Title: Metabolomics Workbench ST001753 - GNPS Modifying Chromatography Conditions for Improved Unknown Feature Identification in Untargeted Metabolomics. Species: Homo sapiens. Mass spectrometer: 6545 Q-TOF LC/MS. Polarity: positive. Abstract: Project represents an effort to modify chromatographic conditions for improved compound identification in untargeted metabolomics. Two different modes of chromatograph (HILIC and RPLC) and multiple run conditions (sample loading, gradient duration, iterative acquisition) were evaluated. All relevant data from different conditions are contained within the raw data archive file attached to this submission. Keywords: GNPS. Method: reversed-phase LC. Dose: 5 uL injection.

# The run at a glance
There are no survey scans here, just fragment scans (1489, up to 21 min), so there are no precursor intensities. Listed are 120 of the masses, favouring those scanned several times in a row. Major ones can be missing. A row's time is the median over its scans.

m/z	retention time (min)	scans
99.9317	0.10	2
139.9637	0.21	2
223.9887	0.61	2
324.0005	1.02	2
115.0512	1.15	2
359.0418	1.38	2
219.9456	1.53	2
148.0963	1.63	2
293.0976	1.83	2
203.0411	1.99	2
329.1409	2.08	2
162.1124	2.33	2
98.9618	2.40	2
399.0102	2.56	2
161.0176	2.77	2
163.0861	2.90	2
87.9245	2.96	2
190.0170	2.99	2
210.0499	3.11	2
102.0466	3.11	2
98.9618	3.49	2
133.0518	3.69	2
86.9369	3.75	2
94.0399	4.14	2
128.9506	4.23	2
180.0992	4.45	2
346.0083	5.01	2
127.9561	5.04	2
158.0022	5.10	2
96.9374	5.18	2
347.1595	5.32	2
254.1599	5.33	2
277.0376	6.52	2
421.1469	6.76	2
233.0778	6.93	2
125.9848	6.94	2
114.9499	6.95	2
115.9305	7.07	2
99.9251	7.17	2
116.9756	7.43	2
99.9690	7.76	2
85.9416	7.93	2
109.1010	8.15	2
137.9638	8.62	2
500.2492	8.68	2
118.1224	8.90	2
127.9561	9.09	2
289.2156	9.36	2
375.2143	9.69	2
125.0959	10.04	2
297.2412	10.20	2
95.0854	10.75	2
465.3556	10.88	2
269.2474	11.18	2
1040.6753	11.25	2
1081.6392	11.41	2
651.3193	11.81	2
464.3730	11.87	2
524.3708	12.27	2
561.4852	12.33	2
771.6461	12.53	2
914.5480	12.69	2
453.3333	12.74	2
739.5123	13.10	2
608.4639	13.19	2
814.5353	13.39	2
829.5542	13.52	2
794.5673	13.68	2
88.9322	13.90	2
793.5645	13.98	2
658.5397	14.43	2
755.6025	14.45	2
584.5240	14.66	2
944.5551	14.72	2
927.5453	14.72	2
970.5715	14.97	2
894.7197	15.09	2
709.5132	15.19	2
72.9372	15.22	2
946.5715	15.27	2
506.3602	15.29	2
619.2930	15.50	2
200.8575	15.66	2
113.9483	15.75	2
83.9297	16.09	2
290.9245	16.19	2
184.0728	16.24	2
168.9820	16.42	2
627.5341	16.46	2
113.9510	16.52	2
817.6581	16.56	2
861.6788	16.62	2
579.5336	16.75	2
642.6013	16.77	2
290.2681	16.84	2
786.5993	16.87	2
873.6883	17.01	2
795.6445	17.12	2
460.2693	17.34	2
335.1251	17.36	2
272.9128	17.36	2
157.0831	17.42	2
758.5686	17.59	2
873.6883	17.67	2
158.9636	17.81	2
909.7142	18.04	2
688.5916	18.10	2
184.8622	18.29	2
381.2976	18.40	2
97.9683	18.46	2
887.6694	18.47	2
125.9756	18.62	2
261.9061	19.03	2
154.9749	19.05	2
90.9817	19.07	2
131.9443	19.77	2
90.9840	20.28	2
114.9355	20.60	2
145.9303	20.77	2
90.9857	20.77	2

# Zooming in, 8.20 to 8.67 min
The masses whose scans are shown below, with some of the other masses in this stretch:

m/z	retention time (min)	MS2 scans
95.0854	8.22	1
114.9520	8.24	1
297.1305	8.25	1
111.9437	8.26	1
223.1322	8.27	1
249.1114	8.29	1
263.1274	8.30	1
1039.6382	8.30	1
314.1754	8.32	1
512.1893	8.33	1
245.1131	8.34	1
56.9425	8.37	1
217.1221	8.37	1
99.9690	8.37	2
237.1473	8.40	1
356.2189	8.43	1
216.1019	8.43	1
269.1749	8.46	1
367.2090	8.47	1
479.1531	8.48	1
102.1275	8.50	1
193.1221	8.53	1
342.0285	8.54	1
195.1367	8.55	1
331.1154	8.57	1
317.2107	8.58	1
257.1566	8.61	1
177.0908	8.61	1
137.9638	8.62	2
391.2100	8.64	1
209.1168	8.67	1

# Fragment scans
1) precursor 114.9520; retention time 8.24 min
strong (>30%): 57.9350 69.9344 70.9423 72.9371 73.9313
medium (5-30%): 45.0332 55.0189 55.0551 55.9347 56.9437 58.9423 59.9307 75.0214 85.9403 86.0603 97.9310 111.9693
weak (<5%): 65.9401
Likely inorganic or metal-containing ion. (p = 0.80)

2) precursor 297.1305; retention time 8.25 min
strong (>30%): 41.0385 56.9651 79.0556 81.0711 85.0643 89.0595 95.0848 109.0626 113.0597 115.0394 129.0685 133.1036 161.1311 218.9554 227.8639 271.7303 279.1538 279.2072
Ion formula probably C13H22NaO6+. This spectrum alone may not be enough to confirm it.

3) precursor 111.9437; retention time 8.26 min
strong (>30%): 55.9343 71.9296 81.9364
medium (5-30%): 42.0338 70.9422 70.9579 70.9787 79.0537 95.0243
Likely inorganic or metal-containing ion. (p = 0.80)

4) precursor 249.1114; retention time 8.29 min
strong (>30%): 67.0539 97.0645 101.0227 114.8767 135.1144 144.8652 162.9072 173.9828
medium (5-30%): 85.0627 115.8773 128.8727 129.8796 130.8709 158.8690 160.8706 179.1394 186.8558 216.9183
Fragments with one fitting formula: 101.0227 C4H5O3+, 67.0539 C5H7+. No formula scored well. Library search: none.

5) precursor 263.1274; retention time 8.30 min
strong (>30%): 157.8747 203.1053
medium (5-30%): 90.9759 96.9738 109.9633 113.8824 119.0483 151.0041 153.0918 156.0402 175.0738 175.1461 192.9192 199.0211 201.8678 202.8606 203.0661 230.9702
The ion is C15H19O4+. Much of the strong signal is not assigned to this ion.

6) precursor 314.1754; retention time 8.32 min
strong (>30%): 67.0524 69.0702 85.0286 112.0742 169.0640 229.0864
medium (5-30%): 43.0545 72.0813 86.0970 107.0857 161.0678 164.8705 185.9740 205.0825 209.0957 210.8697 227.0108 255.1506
The ion is C19H24NO3+. (p = 0.92).
Annotated peaks: m/z 43.0545 C3H7+; m/z 69.0702 C5H9+; m/z 72.0813 C4H10N+; m/z 85.0286 C4H5O2+; m/z 86.0970 C5H12N+; m/z 107.0857 C8H11+; m/z 169.0640 C12H9O+; m/z 209.0957 C15H13O+; m/z 229.0864 C14H13O3+

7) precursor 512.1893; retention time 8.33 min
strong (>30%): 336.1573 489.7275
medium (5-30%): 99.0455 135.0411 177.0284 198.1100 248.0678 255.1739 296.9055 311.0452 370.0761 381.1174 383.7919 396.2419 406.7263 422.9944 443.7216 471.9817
Precursor loses C6H8O6 to 336.1573. No formula scored well. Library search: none.

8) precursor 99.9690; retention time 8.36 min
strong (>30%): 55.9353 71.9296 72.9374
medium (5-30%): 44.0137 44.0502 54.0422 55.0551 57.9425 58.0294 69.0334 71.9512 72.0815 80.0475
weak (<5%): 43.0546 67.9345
No formula scored well. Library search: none.

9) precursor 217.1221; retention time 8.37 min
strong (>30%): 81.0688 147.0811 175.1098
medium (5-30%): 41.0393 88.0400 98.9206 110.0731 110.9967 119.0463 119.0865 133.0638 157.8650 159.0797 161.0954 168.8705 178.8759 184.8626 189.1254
The ion is C14H17O2+. (p = 0.93).
Annotated peaks: m/z 41.0393 C3H5+; m/z 81.0688 C6H9+; m/z 119.0865 C9H11+; m/z 133.0638 C9H9O+; m/z 147.0811 C10H11O+; m/z 159.0797 C11H11O+; m/z 161.0954 C11H13O+

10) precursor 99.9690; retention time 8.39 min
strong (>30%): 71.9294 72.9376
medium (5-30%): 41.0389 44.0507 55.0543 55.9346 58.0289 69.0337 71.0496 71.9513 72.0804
No formula scored well. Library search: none.

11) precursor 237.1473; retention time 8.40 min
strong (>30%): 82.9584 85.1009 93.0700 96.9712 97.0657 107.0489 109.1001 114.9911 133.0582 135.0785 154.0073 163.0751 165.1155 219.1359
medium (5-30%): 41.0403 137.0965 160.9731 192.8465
Ion formula probably C14H21O3+. This spectrum alone may not be enough to confirm it. Much of the strong signal is not assigned to this ion.

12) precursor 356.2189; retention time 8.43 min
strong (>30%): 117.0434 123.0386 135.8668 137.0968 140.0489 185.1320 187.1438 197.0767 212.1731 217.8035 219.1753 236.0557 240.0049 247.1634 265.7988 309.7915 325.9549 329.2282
Fragments with one fitting formula: 137.0968 C9H13O+. No formula scored well. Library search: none.

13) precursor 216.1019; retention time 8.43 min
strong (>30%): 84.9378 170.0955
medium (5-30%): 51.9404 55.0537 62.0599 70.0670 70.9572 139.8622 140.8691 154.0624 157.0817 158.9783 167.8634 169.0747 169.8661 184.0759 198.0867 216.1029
Likely formula C13H13NO2 ([M+H]+, ion C13H14NO2+). Much of the strong signal is not assigned to this ion.

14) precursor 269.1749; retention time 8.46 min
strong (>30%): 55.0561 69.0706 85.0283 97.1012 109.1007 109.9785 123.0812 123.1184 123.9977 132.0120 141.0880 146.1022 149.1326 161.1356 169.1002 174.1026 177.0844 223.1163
Ion formula probably C15H25O4+. Much of the strong signal is not assigned to this ion.

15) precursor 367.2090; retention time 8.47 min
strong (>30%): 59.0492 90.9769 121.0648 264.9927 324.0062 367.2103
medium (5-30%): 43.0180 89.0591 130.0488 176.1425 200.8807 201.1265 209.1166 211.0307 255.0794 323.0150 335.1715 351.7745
Fragments with one fitting formula: 89.0591 C4H9O2+, 59.0492 C3H7O+, 43.0180 C2H3O+. Commonly read as 89.0591 (polyethylene glycol unit), though other structures fit. No formula scored well. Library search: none.

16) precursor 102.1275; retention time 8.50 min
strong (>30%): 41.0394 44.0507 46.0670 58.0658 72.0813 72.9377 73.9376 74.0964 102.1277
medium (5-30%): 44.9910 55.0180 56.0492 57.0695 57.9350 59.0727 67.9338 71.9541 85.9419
Likely formula C6H15N ([M+H]+, ion C6H16N+).

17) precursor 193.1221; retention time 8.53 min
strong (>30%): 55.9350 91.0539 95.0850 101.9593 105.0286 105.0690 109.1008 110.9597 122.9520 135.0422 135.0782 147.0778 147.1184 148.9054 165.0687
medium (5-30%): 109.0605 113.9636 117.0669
Likely formula C12H16O2 ([M+H]+, ion C12H17O2+). Much of the strong signal is not assigned to this ion.

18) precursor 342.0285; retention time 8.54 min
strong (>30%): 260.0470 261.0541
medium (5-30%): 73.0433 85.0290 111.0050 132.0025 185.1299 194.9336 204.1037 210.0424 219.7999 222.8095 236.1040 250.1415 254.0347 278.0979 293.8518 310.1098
Ion formula probably C15H14Cl2NO4+.

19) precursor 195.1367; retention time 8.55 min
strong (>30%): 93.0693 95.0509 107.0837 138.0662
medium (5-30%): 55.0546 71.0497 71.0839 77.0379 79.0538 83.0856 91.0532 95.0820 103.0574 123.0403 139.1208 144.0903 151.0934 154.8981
Ion formula probably C12H19O2+. (p = 0.87).
Annotated peaks: m/z 55.0546 C4H7+; m/z 71.0497 C4H7O+; m/z 77.0379 C6H5+; m/z 79.0538 C6H7+; m/z 83.0856 C6H11+; m/z 91.0532 C7H7+; m/z 93.0693 C7H9+; m/z 138.0662 C8H10O2+•

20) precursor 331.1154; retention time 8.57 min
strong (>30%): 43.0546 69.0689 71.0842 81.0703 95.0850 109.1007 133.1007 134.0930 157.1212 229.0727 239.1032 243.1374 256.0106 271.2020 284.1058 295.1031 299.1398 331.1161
Fragments with one fitting formula: 133.1007 C10H13+, 109.1007 C8H13+, 95.0850 C7H11+, 81.0703 C6H9+, 69.0689 C5H9+, 43.0546 C3H7+. No formula scored well. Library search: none.

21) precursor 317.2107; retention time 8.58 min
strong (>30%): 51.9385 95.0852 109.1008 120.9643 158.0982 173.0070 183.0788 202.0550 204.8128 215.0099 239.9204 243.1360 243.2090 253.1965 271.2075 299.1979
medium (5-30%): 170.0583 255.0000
Precursor loses H2O to 299.1979, C2H2O3 to 243.2090. Fragments with one fitting formula: 109.1008 C8H13+, 95.0852 C7H11+. No formula scored well. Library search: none.

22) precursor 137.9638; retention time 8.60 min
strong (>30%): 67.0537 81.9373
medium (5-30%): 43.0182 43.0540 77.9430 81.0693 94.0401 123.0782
No formula scored well. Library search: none.

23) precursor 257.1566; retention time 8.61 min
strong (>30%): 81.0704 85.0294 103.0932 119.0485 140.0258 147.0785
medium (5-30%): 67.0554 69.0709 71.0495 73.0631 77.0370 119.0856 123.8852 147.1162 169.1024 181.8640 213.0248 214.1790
Fragments with one fitting formula: 85.0294 C4H5O2+, 81.0704 C6H9+, 69.0709 C5H9+, 67.0554 C5H7+. Ranked ion formulas (unconfirmed): C14H25O2S+ 0.20. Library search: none.

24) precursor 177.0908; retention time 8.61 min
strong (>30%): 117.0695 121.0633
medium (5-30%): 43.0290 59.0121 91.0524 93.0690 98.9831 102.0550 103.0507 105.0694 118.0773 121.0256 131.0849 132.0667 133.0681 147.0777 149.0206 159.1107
The ion is C11H13O2+. Possibly formed in the source. (p = 0.93).
Annotated peaks: m/z 59.0121 C2H3O2+; m/z 93.0690 C7H9+; m/z 105.0694 C8H9+; m/z 117.0695 C9H9+; m/z 118.0773 C9H10+•; m/z 131.0849 C10H11+

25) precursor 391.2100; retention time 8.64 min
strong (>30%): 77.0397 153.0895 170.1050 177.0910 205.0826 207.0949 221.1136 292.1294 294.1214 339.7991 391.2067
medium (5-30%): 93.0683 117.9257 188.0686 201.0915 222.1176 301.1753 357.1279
Fragments with one fitting formula: 77.0397 C6H5+. No formula scored well. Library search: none.

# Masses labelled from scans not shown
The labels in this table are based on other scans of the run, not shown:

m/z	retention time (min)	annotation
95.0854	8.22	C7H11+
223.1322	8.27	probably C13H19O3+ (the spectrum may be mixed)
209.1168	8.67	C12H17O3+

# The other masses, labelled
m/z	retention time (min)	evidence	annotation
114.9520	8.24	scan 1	probably an inorganic or metal-containing ion
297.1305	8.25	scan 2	tentatively C13H22NaO6+
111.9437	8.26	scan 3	probably an inorganic or metal-containing ion
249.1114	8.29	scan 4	unlabelled
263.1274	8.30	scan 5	probably C15H19O4+ (the spectrum may be mixed)
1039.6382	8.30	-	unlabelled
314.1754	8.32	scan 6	C19H24NO3+
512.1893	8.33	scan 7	unlabelled
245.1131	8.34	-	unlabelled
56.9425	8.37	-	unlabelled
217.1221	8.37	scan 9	C14H17O2+
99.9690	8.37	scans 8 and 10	unlabelled
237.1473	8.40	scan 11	tentatively C14H21O3+ (the spectrum may be mixed)
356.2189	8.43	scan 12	unlabelled
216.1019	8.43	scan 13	probably C13H13NO2 [M+H]+ (the spectrum may be mixed)
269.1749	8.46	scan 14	tentatively C15H25O4+ (the spectrum may be mixed)
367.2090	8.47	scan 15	unlabelled
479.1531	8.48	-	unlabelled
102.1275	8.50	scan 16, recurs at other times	probably C6H15N [M+H]+ (perhaps background, or a peak's tail)
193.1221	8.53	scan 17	probably C12H16O2 [M+H]+ (the spectrum may be mixed)
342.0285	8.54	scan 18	tentatively C15H14Cl2NO4+
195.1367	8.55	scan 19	tentatively C12H19O2+
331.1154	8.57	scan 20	unlabelled
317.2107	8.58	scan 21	unlabelled
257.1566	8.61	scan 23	unlabelled
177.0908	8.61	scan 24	probably C11H13O2+
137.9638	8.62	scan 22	unlabelled
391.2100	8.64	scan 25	unlabelled